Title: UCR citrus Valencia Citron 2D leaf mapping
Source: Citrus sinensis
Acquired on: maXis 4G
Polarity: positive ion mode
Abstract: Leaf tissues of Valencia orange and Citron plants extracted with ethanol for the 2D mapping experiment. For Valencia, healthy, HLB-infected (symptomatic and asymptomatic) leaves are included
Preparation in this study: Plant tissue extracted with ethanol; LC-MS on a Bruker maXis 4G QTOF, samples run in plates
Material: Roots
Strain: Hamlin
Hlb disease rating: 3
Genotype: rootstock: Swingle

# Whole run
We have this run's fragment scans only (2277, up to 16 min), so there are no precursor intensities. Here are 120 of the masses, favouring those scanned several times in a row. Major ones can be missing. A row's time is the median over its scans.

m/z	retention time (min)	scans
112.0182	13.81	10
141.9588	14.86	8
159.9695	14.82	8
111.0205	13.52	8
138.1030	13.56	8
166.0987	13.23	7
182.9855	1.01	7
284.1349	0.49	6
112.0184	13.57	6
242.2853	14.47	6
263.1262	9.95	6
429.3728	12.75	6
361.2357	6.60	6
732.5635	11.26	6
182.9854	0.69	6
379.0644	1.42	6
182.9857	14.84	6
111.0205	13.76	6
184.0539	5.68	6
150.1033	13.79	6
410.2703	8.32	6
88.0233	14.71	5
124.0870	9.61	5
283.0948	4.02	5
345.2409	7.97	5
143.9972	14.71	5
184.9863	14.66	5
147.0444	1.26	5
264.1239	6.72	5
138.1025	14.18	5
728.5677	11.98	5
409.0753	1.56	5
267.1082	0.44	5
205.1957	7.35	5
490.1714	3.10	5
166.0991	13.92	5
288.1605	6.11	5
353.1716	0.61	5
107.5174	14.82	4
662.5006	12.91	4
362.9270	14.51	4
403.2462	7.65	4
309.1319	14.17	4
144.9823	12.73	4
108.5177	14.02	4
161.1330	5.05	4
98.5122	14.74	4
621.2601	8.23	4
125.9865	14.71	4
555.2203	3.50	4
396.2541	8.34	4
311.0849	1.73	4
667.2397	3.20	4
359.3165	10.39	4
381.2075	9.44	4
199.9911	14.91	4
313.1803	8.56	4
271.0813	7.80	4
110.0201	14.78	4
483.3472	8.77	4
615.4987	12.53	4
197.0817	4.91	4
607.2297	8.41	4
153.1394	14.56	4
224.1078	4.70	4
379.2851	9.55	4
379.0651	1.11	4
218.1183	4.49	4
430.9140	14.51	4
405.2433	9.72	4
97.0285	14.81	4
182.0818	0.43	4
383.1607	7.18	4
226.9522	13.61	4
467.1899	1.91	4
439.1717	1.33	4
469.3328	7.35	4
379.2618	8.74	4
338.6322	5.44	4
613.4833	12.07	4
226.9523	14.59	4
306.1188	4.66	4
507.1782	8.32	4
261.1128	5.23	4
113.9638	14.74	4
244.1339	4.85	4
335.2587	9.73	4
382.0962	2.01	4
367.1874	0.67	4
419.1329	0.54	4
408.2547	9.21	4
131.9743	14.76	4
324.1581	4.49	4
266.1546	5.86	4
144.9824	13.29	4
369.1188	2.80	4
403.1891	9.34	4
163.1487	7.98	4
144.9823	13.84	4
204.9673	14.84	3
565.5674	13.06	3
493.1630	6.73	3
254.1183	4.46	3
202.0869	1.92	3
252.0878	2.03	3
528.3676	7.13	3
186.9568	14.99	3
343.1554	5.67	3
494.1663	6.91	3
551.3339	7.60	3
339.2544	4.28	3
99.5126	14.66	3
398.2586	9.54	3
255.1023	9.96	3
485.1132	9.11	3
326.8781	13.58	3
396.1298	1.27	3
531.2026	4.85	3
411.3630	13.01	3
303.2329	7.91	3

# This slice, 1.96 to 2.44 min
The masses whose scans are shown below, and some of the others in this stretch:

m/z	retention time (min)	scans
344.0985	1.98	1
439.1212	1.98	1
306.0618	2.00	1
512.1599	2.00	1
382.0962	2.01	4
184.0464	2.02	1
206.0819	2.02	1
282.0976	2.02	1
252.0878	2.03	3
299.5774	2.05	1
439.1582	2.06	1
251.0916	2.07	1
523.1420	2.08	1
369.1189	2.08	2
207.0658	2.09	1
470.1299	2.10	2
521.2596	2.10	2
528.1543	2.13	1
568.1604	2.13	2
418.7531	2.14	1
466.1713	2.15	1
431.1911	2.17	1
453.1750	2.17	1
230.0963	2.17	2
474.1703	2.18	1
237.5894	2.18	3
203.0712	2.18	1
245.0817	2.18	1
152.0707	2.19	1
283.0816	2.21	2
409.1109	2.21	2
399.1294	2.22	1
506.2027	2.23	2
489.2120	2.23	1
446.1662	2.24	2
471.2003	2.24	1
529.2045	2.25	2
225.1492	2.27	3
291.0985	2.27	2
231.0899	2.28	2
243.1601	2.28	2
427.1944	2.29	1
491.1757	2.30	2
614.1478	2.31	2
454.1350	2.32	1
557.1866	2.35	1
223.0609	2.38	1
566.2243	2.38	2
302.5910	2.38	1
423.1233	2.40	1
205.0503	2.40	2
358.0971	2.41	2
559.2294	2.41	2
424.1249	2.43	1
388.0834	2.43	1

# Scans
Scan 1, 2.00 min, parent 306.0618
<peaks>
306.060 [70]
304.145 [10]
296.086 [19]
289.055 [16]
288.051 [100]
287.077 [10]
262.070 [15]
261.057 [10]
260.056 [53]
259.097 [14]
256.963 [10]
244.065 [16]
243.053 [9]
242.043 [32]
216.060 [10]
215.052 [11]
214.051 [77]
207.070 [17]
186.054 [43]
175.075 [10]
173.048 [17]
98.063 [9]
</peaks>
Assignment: Ion formula probably C14H12NO7+. A better scan would help confirm this. (p = 0.72).
Fragment ions: 173.048 = C10H7NO2+•; 186.054 = C11H8NO2+; 214.051 = C12H8NO3+ loss of C2H4O4; 242.043 = C10H10O7+•; 260.056 = C13H10NO5+ loss of CH2O2; 288.051 = C14H10NO6+ loss of H2O; 306.060 = C14H12NO7+ precursor

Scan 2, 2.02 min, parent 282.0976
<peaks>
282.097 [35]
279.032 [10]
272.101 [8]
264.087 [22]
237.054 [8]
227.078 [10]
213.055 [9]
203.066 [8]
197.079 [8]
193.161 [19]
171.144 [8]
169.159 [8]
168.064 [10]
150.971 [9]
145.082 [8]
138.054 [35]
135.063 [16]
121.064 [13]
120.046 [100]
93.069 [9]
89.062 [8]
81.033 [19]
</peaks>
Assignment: Ion formula probably C13H16NO6+. A better scan would help confirm this.

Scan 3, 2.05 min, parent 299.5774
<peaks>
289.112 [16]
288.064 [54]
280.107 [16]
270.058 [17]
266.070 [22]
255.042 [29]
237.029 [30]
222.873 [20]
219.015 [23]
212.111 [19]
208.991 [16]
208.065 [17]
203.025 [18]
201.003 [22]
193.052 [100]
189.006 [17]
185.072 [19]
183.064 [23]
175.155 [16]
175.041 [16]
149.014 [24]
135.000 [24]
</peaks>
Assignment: No confident match or formula.

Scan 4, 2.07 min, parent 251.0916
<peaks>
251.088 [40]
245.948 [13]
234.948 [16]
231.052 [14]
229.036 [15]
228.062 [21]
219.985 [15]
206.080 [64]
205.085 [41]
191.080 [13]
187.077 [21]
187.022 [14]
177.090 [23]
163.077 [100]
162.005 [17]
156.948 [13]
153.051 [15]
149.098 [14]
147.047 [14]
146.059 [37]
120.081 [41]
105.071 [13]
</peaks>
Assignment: Precursor loses CH2O2 to 205.085, C2H2O3 to 177.090. Small ions: 120.081 C8H10N+. Possible markers: 120.081 (phenylalanine immonium).

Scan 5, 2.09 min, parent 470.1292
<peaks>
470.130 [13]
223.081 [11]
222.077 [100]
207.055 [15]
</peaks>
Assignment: Ion formula probably C20H24NO12+. (p = 0.79).
Fragment ions: 222.077 = C11H12NO4+; 470.130 = C20H24NO12+ precursor

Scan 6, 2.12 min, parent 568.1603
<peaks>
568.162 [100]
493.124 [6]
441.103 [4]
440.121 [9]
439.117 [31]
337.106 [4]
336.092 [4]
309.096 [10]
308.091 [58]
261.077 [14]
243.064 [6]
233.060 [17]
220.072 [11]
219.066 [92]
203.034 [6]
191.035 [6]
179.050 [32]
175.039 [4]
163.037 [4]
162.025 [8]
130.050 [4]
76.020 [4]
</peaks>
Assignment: C24H30N3O11S+; most likely C24H29N3O11S as [M+H]+. No structure assigned. (p = 0.83). Likely class: Carboxylic acids and derivatives.
Structure candidates for C24H29N3O11S [M+H]+, most likely first: COc1cc2oc(=O)ccc2cc1C(SCC(NC(=O)CCC(N)C(=O)O)C(=O)NCC(=O)O)C(O)C(C)=O 10%; CC1(C)Oc2cc(O)c3ccc(=O)oc3c2C(SCC(NC(=O)CCC(N)C(=O)O)C(=O)NCC(=O)O)C1O (in silico) 9%; CC1(C)Oc2c(O)cc3ccc(=O)oc3c2C(SCC(NC(=O)CCC(N)C(=O)O)C(=O)NCC(=O)O)C1O (in silico) 3%; not listed 78%
Fragment ions: 130.050 = C5H8NO3+; 175.039 = C10H7O3+; 191.035 = C10H7O4+; 219.066 = C12H11O4+; 261.077 = C14H13O5+; 308.091 = C10H18N3O6S+; 439.117 = C19H23N2O8S+; 568.162 = C24H30N3O11S+ precursor

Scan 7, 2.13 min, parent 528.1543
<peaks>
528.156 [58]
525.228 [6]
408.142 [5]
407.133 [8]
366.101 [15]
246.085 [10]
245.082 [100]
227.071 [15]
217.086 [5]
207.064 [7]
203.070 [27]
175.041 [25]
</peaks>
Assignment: C23H30NO11S+; most likely C23H29NO11S as [M+H]+. No structure assigned. (p = 0.74).
Structure candidates for C23H29NO11S [M+H]+, most likely first: CC1(C)Oc2ccc3ccc(=O)oc3c2C(SCC(N)C(=O)O)C1OC1OC(CO)C(O)C(O)C1O (in silico) 16%; not listed 84%
Fragment ions: 203.070 = C12H11O3+; 217.086 = C13H13O3+; 227.071 = C14H11O3+; 245.082 = C14H13O4+; 366.101 = C17H20NO6S+; 407.133 = C20H23O9+; 528.156 = C23H30NO11S+ precursor

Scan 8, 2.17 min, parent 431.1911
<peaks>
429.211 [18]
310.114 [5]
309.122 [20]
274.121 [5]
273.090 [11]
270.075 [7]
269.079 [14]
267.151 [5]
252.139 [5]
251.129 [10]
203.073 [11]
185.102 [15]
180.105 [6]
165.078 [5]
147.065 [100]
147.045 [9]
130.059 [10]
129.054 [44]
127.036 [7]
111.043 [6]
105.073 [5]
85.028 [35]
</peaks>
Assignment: Ion formula probably C20H31O10+. Another ion of the same compound would help confirm this. (p = 0.61).
Fragment ions: 85.028 = C4H5O2+; 147.045 = C9H7O2+; 147.065 = C6H11O4+; 251.129 = C14H19O4+

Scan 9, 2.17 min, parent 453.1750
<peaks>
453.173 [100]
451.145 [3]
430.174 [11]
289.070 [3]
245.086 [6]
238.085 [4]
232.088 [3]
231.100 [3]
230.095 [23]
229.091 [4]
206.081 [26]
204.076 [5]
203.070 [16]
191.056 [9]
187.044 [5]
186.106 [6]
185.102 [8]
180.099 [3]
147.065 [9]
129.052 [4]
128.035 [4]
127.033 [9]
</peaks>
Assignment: Ion formula probably C20H30NaO10+. Another ion of the same compound would help confirm this.

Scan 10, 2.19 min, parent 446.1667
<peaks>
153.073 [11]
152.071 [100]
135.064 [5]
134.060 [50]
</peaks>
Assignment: C19H28NO11+; most likely C19H27NO11 as [M+H]+. No structure assigned. (p = 0.97).
Structure candidates for C19H27NO11 [M+H]+, most likely first: Lucuminamide, NC(=O)C(OC1OC(COC2OCC(O)C(O)C2O)C(O)C(O)C1O)c1ccccc1 7%; CNc1ccccc1C(=O)OC1OC(COC2OCC(O)C(O)C2O)C(O)C(O)C1O (in silico) 5%; CNc1ccccc1C(=O)OC1OC(COC2OCC(O)(CO)C2O)C(O)C(O)C1O (in silico) 3%; not listed 85%
Fragment ions: 134.060 = C8H8NO+; 152.071 = C8H10NO2+

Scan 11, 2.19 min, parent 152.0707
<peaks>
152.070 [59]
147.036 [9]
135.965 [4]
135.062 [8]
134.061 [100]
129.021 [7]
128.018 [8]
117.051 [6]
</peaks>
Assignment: C8H10NO2+; most likely C8H9NO2 as [M+H]+. No structure assigned. A better scan would help confirm this. (p = 0.79).
Fragment ions: 134.061 = C8H8NO+ loss of H2O; 152.070 = C8H10NO2+ precursor

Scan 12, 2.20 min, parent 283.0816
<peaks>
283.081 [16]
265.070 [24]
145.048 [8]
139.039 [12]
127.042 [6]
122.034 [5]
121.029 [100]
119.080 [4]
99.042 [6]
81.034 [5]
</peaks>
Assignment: Ion formula probably C13H15O7+. A better scan would help confirm this. (p = 0.75).
Fragment ions: 81.034 = C5H5O+; 121.029 = C7H5O2+; 139.039 = C7H7O3+; 283.081 = C13H15O7+ precursor

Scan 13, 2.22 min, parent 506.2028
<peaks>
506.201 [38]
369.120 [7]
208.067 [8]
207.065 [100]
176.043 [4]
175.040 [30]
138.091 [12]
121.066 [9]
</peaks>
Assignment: C25H32NO10+; most likely C25H31NO10 as [M+H]+. No structure assigned. (p = 0.96).
Structure candidates for C25H31NO10 [M+H]+, most likely first: COc1cc(C=CC(=O)OCC2OC(Oc3ccc(CCN)cc3)C(O)C(O)C2O)cc(OC)c1O (in silico) 19%; not listed 81%
Fragment ions: 138.091 = C8H12NO+; 175.040 = C10H7O3+; 207.065 = C11H11O4+; 506.201 = C25H32NO10+ precursor

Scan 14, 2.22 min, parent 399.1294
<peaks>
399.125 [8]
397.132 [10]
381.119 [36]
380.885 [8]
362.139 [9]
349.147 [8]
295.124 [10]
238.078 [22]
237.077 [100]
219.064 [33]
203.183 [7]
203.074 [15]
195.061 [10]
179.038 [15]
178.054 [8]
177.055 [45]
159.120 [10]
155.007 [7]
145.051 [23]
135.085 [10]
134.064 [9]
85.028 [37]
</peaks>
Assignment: C18H23O10+; most likely C18H22O10 as [M+H]+. No structure assigned. (p = 0.77).
Fragment ions: 85.028 = C4H5O2+; 177.055 = C10H9O3+; 237.077 = C12H13O5+; 381.119 = C18H21O9+ loss of H2O; 399.125 = C18H23O10+ precursor

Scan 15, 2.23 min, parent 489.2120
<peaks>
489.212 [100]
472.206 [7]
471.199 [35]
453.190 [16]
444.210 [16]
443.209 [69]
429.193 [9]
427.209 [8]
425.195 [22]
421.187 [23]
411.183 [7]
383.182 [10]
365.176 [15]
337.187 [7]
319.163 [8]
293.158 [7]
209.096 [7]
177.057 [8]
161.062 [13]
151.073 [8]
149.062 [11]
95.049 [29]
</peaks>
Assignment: Ion formula probably C26H33O9+. A better scan would help confirm this.

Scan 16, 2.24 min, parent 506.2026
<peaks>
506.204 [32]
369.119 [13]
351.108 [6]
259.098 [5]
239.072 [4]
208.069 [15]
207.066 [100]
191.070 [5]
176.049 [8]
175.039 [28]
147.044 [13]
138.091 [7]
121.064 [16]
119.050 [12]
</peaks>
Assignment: Ion formula C25H32NO10+; adduct and structure open. (p = 0.98).
Fragment ions: 119.050 = C8H7O+; 121.064 = C8H9O+; 138.091 = C8H12NO+; 147.044 = C9H7O2+; 175.039 = C10H7O3+; 207.066 = C11H11O4+; 351.108 = C17H19O8+; 369.119 = C17H21O9+; 506.204 = C25H32NO10+ precursor

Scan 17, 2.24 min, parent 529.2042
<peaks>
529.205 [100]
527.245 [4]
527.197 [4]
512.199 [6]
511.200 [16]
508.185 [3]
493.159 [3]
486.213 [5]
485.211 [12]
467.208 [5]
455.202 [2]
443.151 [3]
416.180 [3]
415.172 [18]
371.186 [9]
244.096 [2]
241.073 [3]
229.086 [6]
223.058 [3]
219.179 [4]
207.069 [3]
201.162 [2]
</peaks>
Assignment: Ion formula probably C26H34NaO10+. A better scan would help confirm this.

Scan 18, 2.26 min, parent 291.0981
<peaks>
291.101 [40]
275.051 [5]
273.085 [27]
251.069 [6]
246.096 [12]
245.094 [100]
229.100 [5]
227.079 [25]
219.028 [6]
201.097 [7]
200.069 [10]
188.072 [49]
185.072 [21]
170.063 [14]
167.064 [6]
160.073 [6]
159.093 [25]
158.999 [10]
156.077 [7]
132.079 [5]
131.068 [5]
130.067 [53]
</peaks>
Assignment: Ion formula C14H15N2O5+; adduct and structure open. A better scan would help confirm this.

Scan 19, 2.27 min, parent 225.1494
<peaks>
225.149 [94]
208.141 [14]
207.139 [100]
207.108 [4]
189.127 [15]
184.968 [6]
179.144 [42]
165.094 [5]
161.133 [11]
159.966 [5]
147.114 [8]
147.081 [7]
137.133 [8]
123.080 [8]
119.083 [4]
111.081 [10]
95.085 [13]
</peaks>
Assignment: C13H21O3+; most likely C13H20O3 as [M+H]+. No structure assigned. (p = 0.91).
Fragment ions: 95.085 = C7H11+; 111.081 = C7H11O+; 137.133 = C10H17+ loss of C3H4O3; 147.081 = C10H11O+; 161.133 = C12H17+ loss of CH2O2 + H2O; 179.144 = C12H19O+ loss of CH2O2; 189.127 = C13H17O+ loss of 2 H2O; 207.139 = C13H19O2+ loss of H2O; 225.149 = C13H21O3+ precursor

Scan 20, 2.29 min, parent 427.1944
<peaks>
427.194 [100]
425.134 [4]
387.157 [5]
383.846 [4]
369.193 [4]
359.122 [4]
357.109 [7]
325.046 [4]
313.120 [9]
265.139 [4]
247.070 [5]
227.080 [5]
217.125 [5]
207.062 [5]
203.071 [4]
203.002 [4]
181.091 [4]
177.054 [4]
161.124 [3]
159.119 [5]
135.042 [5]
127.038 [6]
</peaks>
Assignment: Ion formula probably C19H32NaO9+. Another ion of the same compound would help confirm this.

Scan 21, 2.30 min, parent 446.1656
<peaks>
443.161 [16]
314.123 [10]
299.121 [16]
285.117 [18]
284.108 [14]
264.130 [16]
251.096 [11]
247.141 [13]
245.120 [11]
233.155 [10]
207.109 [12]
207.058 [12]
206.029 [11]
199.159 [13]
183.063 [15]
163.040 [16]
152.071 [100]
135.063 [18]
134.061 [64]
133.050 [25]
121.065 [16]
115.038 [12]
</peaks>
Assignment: C19H28NO11+; most likely C19H27NO11 as [M+H]+. No structure assigned. A better scan would help confirm this. (p = 0.77).
Structure candidates for C19H27NO11 [M+H]+, most likely first: Lucuminamide, NC(=O)C(OC1OC(COC2OCC(O)C(O)C2O)C(O)C(O)C1O)c1ccccc1 16%; not listed 84%
Fragment ions: 121.065 = C8H9O+; 133.050 = C5H9O4+; 134.061 = C8H8NO+; 152.071 = C8H10NO2+; 163.040 = C9H7O3+; 245.120 = C18H15N+•; 314.123 = C14H20NO7+

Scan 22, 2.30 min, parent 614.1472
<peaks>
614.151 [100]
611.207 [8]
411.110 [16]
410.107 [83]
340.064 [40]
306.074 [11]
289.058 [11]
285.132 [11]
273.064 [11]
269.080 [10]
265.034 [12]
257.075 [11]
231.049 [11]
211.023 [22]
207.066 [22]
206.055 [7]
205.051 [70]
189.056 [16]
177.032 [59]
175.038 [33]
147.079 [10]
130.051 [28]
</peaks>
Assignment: Ion formula probably C25H32N3O11S2+. (p = 0.68).
Fragment ions: 130.051 = C5H8NO3+; 147.079 = C8H9N3+•; 175.038 = C8H5N3O2+•; 189.056 = C11H9O3+; 207.066 = C11H11O4+; 265.034 = C4H13N2O9S+; 285.132 = C18H21OS+; 306.074 = C14H16N3OS2+; 614.151 = C25H32N3O11S2+ precursor

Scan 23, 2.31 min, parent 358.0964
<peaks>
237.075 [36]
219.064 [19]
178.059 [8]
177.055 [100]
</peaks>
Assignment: Ion formula probably C15H20NO7S+. (p = 0.85).
Fragment ions: 177.055 = C10H9O3+; 237.075 = C12H13O5+

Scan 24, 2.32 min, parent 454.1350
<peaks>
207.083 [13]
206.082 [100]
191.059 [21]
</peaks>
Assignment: Ion formula probably C20H24NO11+. (p = 0.81).
Fragment ions: 191.059 = C10H9NO3+•; 206.082 = C11H12NO3+

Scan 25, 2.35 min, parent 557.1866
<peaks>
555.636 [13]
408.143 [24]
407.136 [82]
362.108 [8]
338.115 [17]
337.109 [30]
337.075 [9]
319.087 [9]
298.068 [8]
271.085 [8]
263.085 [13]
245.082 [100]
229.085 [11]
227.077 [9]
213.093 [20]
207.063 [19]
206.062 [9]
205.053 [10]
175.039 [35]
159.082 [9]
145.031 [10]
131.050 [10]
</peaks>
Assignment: C25H33O14+; most likely C25H32O14 as [M+H]+. No structure assigned. (p = 0.84). Likely class: Coumarins and derivatives. A better scan would help confirm this.
Structure candidates for C25H32O14 [M+H]+, most likely first: CC1(C)Oc2ccc3ccc(=O)oc3c2C(OC2OCC(O)C(O)C2O)C1OC1OC(CO)C(O)C(O)C1O (in silico) 7%; CC1(C)Oc2ccc3ccc(=O)oc3c2C(O)C1OC1OC(COC2OCC(O)(CO)C2O)C(O)C(O)C1O 6%; CC(C)(OC1OC(COC2OCC(O)(CO)C2O)C(O)C(O)C1O)C1Oc2ccc3ccc(=O)oc3c2C1O 4%; not listed 83%
Fragment ions: 131.050 = C9H7O+; 175.039 = C10H7O3+; 227.077 = C7H15O8+; 245.082 = C14H13O4+; 407.136 = C20H23O9+; 408.143 = C20H24O9+•

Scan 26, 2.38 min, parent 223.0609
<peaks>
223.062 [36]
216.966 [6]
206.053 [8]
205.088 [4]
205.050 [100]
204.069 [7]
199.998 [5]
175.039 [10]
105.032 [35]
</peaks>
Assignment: Ion formula C11H11O5+; adduct and structure open. (p = 0.93).
Fragment ions: 175.039 = C10H7O3+ loss of CH4O2; 205.050 = C11H9O4+ loss of H2O; 223.062 = C11H11O5+ precursor

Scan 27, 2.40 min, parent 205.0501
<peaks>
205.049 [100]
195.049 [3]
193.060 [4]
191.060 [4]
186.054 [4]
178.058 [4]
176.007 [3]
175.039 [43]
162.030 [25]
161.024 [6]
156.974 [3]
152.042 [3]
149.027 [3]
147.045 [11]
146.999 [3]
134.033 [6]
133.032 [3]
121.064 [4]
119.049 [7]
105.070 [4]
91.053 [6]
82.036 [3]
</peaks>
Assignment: Ion formula C11H9O4+; adduct and structure open. A better scan would help confirm this. (p = 0.91).
Fragment ions: 105.070 = C8H9+ loss of C3O4; 119.049 = C8H7O+ loss of C3H2O3; 121.064 = C8H9O+ loss of C3O3; 147.045 = C9H7O2+ loss of C2H2O2; 161.024 = C9H5O3+ loss of C2H4O; 162.030 = C9H6O3+•; 175.039 = C10H7O3+ loss of CH2O; 205.049 = C11H9O4+ precursor

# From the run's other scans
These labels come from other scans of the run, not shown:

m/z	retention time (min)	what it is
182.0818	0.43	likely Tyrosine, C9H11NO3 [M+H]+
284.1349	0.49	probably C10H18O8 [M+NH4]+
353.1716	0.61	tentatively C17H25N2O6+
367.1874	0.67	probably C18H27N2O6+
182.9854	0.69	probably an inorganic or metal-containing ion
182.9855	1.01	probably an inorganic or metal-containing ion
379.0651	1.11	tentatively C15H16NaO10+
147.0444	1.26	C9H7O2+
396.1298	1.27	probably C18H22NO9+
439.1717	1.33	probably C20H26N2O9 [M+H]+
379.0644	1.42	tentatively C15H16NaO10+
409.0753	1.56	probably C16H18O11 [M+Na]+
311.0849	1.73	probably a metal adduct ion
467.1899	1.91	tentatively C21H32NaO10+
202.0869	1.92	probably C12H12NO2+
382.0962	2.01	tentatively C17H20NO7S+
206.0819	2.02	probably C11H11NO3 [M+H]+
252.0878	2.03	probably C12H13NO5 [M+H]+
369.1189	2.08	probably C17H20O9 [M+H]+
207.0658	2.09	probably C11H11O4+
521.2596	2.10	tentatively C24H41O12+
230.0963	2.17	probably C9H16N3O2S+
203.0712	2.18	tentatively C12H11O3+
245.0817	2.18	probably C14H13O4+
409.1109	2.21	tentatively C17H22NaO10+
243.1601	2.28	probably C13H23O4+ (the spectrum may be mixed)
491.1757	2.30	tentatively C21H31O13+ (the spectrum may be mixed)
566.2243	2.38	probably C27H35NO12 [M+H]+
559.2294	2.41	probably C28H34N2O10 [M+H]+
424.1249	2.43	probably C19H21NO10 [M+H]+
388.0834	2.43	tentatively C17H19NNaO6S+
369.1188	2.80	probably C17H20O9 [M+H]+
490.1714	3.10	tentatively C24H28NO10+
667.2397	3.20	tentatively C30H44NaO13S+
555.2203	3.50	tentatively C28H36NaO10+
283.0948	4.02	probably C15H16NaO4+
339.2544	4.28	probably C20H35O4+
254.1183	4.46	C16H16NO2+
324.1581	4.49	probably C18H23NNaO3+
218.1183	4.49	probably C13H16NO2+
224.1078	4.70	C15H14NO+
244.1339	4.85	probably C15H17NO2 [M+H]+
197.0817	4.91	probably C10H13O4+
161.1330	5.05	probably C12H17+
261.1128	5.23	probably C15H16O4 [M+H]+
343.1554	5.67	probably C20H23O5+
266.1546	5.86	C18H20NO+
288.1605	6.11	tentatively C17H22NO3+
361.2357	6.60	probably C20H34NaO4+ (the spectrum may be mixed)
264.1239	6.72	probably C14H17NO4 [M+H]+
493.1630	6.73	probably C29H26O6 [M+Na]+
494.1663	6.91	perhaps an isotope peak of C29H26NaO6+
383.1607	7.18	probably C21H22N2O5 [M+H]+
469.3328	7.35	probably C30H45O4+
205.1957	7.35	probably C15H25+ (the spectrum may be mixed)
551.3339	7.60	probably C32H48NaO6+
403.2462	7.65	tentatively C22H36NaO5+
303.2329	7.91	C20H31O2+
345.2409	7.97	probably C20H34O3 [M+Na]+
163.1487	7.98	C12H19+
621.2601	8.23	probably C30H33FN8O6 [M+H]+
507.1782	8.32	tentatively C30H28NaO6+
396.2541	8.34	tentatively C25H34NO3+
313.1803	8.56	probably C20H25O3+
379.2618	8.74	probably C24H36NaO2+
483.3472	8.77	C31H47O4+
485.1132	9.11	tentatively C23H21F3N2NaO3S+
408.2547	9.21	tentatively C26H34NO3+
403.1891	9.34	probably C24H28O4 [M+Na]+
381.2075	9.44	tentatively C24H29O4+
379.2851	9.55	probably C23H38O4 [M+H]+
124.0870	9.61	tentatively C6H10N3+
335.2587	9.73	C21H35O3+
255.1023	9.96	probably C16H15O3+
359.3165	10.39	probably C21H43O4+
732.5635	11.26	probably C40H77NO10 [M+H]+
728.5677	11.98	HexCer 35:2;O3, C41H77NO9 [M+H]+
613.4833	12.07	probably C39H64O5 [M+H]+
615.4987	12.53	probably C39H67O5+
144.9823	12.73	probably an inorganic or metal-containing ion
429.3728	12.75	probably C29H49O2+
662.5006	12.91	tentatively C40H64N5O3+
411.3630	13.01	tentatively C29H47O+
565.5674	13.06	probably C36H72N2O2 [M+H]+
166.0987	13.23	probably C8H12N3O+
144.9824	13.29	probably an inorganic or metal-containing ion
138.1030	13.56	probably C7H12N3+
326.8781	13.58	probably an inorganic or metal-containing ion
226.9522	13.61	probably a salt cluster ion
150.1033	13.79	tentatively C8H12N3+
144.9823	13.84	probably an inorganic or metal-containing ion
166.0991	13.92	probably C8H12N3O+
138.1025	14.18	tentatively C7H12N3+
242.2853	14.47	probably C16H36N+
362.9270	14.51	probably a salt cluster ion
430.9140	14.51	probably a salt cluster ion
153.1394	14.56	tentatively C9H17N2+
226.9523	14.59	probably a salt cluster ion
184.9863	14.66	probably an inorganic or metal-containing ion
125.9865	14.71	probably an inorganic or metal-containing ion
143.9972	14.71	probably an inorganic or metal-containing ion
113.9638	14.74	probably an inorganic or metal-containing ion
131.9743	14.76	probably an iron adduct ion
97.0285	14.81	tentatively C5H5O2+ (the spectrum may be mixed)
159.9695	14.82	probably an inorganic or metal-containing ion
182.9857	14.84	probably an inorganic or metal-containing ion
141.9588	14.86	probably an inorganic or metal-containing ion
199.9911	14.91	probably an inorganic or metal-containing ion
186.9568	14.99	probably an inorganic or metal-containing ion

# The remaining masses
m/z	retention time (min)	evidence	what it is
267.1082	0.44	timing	probably [M+H]+ of the molecule that gives 284.1349 (C10H18O8)
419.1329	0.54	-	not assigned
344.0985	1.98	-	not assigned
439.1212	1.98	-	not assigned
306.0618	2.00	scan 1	tentatively C14H12NO7+
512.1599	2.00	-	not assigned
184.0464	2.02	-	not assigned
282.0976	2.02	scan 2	tentatively C13H16NO6+
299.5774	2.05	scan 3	not assigned
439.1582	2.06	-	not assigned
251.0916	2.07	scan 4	not assigned
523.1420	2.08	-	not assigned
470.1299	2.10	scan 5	tentatively C20H24NO12+
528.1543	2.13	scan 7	probably C23H29NO11S [M+H]+
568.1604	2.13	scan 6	probably C24H29N3O11S [M+H]+
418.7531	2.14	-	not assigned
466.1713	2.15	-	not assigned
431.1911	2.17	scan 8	tentatively C20H31O10+
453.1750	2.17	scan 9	tentatively C20H30NaO10+
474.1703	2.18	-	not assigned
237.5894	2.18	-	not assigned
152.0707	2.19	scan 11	probably C8H9NO2 [M+H]+
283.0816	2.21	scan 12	tentatively C13H15O7+
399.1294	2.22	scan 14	probably C18H22O10 [M+H]+
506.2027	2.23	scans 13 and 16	probably C25H31NO10 [M+H]+
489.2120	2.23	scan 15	tentatively C26H33O9+
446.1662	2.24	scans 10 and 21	probably C19H27NO11 [M+H]+
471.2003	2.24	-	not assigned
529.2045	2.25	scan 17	tentatively C26H34NaO10+
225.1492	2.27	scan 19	probably C13H20O3 [M+H]+
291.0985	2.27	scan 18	probably C14H15N2O5+
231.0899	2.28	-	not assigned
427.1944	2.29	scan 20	tentatively C19H32NaO9+
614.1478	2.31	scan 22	tentatively C25H32N3O11S2+
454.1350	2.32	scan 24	tentatively C20H24NO11+
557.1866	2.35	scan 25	probably C25H32O14 [M+H]+
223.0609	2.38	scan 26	C11H11O5+
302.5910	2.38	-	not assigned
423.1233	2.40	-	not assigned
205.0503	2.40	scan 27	probably C11H9O4+
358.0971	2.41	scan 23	tentatively C15H20NO7S+
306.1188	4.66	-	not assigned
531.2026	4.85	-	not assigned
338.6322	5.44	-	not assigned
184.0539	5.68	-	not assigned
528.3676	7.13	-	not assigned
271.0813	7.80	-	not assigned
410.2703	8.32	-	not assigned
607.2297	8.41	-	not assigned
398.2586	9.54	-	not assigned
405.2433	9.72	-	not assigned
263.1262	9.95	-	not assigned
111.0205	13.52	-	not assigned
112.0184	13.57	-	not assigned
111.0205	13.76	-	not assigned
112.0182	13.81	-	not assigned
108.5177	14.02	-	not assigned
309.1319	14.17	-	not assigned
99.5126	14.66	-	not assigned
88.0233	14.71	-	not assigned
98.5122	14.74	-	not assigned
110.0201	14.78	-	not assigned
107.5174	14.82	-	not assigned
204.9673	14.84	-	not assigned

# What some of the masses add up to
- At 0.49 min, 2 masses probably come from one molecule, C10H18O8: 284.1349 [M+NH4]+ and 267.1082 [M+H]+.